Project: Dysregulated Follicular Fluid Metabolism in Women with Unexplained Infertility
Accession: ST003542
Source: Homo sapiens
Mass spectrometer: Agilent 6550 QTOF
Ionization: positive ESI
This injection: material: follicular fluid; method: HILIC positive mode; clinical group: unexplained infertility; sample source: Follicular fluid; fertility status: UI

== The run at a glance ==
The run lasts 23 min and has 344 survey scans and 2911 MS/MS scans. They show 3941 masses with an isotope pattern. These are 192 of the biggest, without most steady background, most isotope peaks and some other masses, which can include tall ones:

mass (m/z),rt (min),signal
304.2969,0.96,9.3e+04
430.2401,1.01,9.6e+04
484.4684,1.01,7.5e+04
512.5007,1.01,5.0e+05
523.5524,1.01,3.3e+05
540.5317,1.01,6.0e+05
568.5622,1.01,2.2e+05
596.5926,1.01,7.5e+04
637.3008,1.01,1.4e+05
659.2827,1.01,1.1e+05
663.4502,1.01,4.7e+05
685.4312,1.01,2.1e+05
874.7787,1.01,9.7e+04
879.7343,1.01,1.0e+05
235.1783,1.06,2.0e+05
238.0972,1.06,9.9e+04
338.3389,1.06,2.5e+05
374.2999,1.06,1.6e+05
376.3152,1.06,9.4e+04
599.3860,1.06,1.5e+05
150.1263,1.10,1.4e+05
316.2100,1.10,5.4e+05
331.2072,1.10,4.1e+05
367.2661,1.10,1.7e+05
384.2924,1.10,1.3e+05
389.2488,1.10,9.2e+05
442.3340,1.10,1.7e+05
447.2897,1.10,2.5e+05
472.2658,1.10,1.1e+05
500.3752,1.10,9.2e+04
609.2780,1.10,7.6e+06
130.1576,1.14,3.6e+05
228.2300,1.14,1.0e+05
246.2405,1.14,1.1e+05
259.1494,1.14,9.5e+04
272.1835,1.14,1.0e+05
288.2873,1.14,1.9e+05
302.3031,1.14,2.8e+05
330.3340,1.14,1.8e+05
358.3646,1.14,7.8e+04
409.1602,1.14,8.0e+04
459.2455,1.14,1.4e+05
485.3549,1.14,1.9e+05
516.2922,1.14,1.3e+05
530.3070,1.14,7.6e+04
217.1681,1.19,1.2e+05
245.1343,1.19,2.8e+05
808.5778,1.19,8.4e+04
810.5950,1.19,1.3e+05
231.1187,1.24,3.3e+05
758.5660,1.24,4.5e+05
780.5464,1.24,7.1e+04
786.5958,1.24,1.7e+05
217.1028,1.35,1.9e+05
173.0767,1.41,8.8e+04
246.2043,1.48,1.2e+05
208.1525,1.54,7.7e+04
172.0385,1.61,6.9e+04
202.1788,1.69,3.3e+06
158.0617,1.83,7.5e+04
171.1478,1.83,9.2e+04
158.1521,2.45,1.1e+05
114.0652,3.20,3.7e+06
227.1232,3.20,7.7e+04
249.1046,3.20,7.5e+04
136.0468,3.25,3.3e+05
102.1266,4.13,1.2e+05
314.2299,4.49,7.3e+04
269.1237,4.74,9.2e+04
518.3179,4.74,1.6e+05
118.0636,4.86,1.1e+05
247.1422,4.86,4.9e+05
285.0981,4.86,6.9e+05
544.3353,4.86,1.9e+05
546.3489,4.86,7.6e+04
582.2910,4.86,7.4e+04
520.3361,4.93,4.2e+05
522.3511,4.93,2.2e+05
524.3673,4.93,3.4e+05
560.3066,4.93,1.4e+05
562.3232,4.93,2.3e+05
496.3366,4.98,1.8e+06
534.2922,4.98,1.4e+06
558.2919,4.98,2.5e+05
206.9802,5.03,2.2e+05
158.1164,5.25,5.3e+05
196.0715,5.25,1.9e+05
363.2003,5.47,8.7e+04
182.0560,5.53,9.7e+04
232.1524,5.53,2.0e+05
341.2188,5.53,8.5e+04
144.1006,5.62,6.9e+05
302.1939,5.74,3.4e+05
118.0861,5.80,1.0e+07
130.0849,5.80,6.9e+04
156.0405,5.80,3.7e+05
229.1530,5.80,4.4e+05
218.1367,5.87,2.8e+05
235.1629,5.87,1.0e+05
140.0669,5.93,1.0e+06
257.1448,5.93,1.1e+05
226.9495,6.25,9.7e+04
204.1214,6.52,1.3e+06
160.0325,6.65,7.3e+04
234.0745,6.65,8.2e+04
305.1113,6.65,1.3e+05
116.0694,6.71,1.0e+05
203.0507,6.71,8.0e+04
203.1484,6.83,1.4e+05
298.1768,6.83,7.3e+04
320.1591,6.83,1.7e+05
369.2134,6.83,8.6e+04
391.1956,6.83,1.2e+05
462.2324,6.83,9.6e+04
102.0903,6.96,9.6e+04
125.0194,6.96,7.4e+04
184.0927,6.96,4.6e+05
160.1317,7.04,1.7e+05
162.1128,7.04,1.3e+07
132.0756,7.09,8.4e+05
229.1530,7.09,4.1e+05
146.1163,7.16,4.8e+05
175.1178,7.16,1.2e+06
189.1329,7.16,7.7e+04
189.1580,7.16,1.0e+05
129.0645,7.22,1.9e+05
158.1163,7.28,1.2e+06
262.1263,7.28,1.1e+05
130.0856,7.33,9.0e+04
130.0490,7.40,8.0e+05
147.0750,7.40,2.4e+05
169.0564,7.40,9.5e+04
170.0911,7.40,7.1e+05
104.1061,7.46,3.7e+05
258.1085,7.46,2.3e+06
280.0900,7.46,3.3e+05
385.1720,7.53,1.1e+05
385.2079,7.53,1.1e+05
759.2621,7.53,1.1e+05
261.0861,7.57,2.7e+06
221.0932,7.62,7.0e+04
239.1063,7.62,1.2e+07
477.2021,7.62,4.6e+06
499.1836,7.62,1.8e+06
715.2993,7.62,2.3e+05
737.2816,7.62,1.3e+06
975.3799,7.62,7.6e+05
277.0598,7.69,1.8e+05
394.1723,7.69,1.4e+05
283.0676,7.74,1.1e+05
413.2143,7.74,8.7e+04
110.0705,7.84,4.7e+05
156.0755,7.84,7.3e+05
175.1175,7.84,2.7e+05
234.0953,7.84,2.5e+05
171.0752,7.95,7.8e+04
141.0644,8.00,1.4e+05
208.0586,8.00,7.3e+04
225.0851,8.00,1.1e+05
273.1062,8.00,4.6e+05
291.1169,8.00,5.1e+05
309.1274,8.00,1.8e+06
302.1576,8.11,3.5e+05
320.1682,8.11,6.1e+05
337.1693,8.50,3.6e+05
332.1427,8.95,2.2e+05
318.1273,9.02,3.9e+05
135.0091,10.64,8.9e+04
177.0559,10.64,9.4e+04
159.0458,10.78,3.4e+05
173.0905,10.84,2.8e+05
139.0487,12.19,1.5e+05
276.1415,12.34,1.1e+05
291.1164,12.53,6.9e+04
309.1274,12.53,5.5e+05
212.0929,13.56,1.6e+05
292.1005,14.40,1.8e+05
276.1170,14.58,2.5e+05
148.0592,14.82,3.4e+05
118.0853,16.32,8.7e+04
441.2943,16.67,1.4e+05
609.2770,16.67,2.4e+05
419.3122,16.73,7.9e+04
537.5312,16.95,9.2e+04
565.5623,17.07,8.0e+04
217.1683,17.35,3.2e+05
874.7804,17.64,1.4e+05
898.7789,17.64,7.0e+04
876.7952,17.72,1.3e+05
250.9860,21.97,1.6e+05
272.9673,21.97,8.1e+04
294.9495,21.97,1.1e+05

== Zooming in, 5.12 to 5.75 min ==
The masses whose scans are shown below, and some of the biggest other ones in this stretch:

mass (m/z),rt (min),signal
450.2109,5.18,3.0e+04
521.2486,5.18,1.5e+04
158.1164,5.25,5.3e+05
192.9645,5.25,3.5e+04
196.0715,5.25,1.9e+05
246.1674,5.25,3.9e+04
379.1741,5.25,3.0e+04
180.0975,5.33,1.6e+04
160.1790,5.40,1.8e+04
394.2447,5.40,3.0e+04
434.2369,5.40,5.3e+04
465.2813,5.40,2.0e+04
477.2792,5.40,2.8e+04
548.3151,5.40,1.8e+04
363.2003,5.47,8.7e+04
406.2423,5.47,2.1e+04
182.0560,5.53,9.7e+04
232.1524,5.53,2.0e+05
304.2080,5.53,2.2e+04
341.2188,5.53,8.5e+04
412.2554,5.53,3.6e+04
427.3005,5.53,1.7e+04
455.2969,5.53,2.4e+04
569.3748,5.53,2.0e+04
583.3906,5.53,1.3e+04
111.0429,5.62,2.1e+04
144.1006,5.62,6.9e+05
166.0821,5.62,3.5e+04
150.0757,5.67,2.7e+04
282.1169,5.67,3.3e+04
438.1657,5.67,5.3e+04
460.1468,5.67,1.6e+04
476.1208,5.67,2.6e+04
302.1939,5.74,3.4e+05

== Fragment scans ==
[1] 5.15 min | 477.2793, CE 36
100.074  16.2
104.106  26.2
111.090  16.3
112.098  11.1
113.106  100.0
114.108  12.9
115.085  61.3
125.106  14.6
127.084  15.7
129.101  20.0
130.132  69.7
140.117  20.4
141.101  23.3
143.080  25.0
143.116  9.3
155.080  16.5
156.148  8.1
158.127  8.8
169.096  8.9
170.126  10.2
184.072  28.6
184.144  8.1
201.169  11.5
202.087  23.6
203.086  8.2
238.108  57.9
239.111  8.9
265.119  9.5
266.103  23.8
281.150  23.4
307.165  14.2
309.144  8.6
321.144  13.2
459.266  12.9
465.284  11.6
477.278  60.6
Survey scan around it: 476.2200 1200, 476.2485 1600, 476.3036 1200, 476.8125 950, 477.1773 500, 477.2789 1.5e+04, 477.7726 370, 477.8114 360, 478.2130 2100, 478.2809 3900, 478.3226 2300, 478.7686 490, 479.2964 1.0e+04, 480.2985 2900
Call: Precursor loses H2O to 459.266. Small ions: 158.127 C7H16N3O+, 156.148 C8H18N3+, 143.080 C6H11N2O2+, 140.117 C7H14N3+, 130.132 C6H16N3+, 125.106 C7H13N2+, 115.085 C5H11N2O+, 113.106 C6H13N2+, 111.090 C6H11N2+, 104.106 C5H14NO+. Possible markers: 104.106 (choline). Tentative formulas, best first: C26H38N4NaO3+, score 0.09. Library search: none.

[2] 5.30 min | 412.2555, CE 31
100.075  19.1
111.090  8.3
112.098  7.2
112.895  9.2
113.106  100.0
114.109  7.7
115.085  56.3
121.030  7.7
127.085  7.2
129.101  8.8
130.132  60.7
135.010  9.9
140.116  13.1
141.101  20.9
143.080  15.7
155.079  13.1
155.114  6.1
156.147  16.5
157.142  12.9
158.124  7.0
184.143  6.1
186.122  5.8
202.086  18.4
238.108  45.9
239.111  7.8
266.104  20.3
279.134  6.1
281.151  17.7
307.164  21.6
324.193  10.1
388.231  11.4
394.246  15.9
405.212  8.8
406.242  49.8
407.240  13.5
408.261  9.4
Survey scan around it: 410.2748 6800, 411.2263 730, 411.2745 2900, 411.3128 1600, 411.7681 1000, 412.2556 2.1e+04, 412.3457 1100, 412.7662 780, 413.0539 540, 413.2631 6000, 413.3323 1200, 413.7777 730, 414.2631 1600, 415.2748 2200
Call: Precursor loses H2O to 394.246. Tentative formulas, best first: C24H34N3O3+, score 0.53. The first would be C24H33N3O3 as [M+H]+. Assuming C24H34N3O3+: fragment formulas: 394.246 C24H32N3O2+, 324.193 C21H26NO2+, 281.151 C19H21O2+, 186.122 C8H16N3O2+, 184.143 C9H18N3O+, 143.080 C6H11N2O2+, 141.101 C7H13N2O+, 130.132 C6H16N3+, 129.101 C6H13N2O+, 127.085 C6H11N2O+, 115.085 C5H11N2O+, 113.106 C6H13N2+, 111.090 C6H11N2+, 100.075 C5H10NO+. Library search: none.

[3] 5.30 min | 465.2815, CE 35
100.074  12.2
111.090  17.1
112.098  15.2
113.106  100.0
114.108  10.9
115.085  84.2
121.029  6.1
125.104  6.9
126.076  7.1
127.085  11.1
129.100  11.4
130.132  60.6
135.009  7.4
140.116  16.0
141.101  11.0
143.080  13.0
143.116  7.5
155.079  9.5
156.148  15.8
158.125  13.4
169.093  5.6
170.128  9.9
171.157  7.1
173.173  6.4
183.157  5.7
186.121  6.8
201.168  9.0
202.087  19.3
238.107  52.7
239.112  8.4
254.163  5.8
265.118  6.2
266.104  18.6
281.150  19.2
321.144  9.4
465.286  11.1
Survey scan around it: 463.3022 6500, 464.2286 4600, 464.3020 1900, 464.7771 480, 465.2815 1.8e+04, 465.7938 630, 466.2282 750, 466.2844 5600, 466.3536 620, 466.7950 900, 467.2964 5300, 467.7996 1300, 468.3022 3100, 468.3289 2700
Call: Small ions: 143.080 C6H11N2O2+, 140.116 C7H14N3+, 130.132 C6H16N3+, 115.085 C5H11N2O+, 113.106 C6H13N2+. Formula: undetermined. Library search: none.

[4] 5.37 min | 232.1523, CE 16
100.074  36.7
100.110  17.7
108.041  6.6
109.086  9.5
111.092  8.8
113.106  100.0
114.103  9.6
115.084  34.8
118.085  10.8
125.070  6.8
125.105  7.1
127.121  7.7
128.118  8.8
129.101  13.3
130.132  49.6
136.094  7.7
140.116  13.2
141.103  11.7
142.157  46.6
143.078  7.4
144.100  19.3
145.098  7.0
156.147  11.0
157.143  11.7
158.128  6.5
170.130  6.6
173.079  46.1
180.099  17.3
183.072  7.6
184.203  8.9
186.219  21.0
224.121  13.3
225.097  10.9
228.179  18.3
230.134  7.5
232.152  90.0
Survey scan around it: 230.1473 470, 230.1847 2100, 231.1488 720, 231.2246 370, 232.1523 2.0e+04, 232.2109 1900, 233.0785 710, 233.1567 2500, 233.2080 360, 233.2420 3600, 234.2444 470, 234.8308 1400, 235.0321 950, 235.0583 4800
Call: Ion formula probably C11H22NO4+. A better scan would help confirm this.

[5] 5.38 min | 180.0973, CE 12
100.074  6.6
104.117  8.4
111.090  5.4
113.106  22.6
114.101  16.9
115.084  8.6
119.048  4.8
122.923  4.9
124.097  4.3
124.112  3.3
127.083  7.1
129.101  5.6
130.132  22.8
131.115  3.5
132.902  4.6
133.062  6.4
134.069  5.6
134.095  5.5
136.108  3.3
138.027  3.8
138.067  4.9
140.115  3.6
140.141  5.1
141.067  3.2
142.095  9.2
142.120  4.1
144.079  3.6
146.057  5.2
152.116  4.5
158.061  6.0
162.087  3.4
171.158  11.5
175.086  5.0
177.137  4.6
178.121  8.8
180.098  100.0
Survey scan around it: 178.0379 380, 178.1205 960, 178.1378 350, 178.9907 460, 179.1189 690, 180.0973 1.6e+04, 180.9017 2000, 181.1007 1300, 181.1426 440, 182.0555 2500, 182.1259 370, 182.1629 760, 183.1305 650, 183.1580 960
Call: Ion formula probably C8H15NNaO2+. This ion alone may not settle the call.

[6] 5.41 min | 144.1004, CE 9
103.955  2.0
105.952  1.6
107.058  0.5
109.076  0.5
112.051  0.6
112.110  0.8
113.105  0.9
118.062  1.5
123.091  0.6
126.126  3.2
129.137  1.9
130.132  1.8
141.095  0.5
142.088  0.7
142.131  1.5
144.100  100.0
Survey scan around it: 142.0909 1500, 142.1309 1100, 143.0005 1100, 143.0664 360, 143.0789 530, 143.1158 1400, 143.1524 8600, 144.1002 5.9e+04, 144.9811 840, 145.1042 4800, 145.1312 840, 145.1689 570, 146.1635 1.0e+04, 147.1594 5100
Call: Ion formula probably C7H14NO2+. A better scan would help confirm this.

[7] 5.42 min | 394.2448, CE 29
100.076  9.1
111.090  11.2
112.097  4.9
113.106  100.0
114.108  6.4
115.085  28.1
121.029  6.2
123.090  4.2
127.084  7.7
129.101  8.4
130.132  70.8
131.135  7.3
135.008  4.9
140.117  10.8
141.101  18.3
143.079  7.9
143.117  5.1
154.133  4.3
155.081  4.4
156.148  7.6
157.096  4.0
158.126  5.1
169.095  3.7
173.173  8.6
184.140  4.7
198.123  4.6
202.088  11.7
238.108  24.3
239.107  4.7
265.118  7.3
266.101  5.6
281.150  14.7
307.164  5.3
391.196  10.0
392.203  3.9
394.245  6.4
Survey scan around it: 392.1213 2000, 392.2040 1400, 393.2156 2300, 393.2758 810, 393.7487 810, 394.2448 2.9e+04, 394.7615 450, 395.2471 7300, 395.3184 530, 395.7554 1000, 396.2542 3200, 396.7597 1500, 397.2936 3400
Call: Small ions: 156.148 C8H18N3+, 143.117 C7H15N2O+, 130.132 C6H16N3+, 115.085 C5H11N2O+, 113.106 C6H13N2+, 100.076 C5H10NO+. Tentative formulas, best first: C24H32N3O2+, score 0.09. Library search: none.

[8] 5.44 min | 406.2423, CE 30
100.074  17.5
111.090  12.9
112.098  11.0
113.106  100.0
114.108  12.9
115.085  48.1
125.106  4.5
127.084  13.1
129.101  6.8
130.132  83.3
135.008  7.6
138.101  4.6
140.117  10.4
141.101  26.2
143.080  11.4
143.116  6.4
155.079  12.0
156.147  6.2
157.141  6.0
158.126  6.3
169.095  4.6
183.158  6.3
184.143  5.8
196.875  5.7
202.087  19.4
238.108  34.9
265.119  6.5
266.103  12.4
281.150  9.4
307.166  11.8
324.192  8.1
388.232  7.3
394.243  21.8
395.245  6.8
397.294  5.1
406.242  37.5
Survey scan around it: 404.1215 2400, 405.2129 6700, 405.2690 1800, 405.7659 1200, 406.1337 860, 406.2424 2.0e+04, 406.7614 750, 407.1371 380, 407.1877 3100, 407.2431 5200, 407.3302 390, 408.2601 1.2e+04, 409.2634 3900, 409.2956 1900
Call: Small ions: 143.080 C6H11N2O2+, 130.132 C6H16N3+, 115.085 C5H11N2O+, 113.106 C6H13N2+, 111.090 C6H11N2+. Formula: undetermined. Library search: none.

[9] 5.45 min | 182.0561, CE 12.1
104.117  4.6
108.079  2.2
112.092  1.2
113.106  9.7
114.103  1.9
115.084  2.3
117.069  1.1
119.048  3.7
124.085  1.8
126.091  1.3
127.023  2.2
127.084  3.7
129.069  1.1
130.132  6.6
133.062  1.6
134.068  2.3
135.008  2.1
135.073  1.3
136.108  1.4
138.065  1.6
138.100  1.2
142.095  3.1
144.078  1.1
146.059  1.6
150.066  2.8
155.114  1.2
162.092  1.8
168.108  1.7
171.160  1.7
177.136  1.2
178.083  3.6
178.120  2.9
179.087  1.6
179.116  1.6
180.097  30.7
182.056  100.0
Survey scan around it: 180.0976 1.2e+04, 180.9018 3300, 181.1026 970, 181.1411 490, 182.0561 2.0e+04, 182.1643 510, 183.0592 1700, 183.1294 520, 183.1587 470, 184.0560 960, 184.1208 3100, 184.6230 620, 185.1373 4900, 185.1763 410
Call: Elutes with scan 6, and together they fit one molecule, C7H13NO2, as [M+H]+ there and [M+K]+ here. So this ion is probably C7H13KNO2+.

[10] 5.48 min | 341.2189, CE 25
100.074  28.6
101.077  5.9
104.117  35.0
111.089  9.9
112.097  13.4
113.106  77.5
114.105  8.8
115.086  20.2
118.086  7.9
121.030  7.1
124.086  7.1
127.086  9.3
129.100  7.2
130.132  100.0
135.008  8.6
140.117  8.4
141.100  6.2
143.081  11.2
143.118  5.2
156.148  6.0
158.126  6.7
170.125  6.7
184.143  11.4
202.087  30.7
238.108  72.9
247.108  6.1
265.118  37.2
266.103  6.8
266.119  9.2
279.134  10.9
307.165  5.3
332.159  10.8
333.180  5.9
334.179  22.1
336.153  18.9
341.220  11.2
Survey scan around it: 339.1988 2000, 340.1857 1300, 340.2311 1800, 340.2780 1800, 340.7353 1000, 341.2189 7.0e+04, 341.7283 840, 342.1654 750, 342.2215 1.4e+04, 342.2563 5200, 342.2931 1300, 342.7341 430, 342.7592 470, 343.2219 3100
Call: Small ions: 156.148 C8H18N3+, 130.132 C6H16N3+, 118.086 C5H12NO2+, 115.086 C5H11N2O+, 113.106 C6H13N2+, 104.117 C4H14N3+. Formula: undetermined. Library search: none.

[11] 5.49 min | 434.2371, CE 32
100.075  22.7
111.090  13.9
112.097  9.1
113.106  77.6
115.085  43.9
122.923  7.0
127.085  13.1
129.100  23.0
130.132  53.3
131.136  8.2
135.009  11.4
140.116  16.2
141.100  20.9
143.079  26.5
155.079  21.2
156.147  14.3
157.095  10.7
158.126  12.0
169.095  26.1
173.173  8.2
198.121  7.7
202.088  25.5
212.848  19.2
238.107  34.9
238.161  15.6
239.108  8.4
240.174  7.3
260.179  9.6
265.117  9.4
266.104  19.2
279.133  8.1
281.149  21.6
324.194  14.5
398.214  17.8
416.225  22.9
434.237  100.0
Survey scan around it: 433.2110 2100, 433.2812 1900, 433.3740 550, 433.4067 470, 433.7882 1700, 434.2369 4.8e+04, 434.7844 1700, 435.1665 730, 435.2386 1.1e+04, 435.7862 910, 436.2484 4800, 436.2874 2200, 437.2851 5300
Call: Precursor loses H2O to 416.225, 2 H2O to 398.214. Small ions: 130.132 C6H16N3+, 115.085 C5H11N2O+, 113.106 C6H13N2+, 111.090 C6H11N2+, 100.075 C5H10NO+. Formula: undetermined. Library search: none.

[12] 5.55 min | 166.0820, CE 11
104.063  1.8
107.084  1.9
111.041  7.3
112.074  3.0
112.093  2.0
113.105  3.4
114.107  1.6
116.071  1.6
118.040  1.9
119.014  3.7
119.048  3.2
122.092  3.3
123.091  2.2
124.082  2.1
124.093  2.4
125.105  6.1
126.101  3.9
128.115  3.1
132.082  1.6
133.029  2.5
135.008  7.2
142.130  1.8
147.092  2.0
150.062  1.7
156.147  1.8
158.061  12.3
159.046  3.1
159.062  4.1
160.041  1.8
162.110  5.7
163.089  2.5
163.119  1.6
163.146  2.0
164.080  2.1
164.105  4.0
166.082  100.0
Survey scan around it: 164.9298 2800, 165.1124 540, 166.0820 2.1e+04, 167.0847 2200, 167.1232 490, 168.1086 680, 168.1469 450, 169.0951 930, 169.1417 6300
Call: Elutes with scan 6, and the two masses fit one molecule, C7H13NO2, as [M+H]+ there and [M+Na]+ here. So this ion is probably C7H13NNaO2+.

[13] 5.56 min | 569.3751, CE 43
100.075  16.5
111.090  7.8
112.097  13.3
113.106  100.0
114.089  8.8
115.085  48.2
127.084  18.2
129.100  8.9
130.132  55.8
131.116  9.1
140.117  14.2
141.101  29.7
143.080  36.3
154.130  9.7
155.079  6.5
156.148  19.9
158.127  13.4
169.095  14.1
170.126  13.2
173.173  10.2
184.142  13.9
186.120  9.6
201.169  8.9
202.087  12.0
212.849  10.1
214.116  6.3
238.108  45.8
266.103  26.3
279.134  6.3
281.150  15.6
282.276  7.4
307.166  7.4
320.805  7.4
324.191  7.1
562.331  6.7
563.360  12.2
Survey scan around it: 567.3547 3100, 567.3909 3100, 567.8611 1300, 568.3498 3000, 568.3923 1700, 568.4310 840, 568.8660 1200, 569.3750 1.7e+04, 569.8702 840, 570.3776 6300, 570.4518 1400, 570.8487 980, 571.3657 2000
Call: Small ions: 158.127 C7H16N3O+, 156.148 C8H18N3+, 143.080 C6H11N2O2+, 140.117 C7H14N3+, 130.132 C6H16N3+, 115.085 C5H11N2O+, 113.106 C6H13N2+, 111.090 C6H11N2+. Formula: undetermined. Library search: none.

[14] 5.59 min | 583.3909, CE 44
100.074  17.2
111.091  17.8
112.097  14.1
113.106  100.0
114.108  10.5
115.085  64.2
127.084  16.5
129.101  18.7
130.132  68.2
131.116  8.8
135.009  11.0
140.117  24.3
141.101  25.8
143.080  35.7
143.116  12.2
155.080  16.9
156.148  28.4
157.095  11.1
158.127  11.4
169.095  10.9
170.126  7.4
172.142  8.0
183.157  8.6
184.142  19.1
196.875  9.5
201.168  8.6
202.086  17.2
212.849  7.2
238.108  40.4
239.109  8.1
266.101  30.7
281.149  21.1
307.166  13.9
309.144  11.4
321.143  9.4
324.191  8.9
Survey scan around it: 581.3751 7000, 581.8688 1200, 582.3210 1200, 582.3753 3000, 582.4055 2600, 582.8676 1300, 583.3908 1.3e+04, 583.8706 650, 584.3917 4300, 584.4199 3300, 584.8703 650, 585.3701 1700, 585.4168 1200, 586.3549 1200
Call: Small ions: 172.142 C8H18N3O+, 158.127 C7H16N3O+, 156.148 C8H18N3+, 143.080 C6H11N2O2+, 130.132 C6H16N3+, 115.085 C5H11N2O+, 113.106 C6H13N2+, 111.091 C6H11N2+. Formula: undetermined. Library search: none.

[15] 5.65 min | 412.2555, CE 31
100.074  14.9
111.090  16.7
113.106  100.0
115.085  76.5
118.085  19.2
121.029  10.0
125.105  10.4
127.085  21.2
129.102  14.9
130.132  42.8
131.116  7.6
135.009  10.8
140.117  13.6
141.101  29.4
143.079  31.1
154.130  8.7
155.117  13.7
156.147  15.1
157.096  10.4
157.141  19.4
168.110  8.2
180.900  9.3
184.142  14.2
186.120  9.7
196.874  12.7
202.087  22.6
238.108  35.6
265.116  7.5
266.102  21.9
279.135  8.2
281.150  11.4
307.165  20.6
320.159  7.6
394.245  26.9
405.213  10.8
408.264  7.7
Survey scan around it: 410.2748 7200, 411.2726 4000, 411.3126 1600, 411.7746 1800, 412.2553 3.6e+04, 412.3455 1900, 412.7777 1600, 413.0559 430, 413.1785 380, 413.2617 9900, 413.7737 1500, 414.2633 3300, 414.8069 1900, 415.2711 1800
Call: Precursor loses H2O to 394.245. Small ions: 156.147 C8H18N3+, 140.117 C7H14N3+, 130.132 C6H16N3+, 129.102 C6H13N2O+, 118.085 C5H12NO2+, 115.085 C5H11N2O+, 113.106 C6H13N2+, 111.090 C6H11N2+. Formula: undetermined. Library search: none.

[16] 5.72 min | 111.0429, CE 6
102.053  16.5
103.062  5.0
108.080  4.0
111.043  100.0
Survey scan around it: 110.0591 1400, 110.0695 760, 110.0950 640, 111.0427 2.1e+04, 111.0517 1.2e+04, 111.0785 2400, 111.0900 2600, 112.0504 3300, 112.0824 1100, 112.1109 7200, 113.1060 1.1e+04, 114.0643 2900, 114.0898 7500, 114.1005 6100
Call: Ion formula probably C6H7O2+.

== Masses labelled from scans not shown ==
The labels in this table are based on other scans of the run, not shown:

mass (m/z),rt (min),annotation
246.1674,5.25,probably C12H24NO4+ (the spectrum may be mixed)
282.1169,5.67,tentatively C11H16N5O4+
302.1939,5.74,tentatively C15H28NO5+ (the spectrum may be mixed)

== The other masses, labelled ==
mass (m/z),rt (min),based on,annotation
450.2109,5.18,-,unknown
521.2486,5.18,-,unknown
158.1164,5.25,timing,probably [M+H]+ of the molecule that gives 180.0975 (tentatively C8H15NO2)
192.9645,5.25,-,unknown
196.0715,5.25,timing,probably [M+K]+ of the molecule that gives 180.0975 (tentatively C8H15NO2)
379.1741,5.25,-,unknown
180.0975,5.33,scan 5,"tentatively C8H15NNaO2+, which with 158.1164 and 196.0715 fits [M+Na]+ of C8H15NO2"
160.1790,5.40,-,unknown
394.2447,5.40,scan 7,unknown
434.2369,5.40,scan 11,unknown
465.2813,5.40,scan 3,unknown
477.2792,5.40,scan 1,unknown
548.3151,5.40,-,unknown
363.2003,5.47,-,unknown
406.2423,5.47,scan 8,unknown
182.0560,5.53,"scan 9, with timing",probably [M+K]+ of the molecule that gives 144.1006 (tentatively C7H13NO2)
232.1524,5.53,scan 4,tentatively C11H22NO4+
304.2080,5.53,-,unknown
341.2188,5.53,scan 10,unknown
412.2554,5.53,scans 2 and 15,unknown
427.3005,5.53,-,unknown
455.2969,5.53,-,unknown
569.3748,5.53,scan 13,unknown
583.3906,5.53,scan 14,unknown
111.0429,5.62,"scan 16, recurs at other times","tentatively C6H7O2+ (perhaps background, or a peak's tail)"
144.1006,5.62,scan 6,"tentatively C7H14NO2+, which with 166.0821 and 182.0560 fits [M+H]+ of C7H13NO2"
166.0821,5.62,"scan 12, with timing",probably [M+Na]+ of the molecule that gives 144.1006 (tentatively C7H13NO2)
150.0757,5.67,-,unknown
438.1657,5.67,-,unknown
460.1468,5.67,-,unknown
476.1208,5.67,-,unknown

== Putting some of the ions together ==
- At 5.33 min, 3 masses probably come from one molecule, C8H15NO2: 180.0975 [M+Na]+, 158.1164 [M+H]+ and 196.0715 [M+K]+.
- At 5.62 min, 3 masses probably come from one molecule, C7H13NO2: 144.1006 [M+H]+, 166.0821 [M+Na]+ and 182.0560 [M+K]+.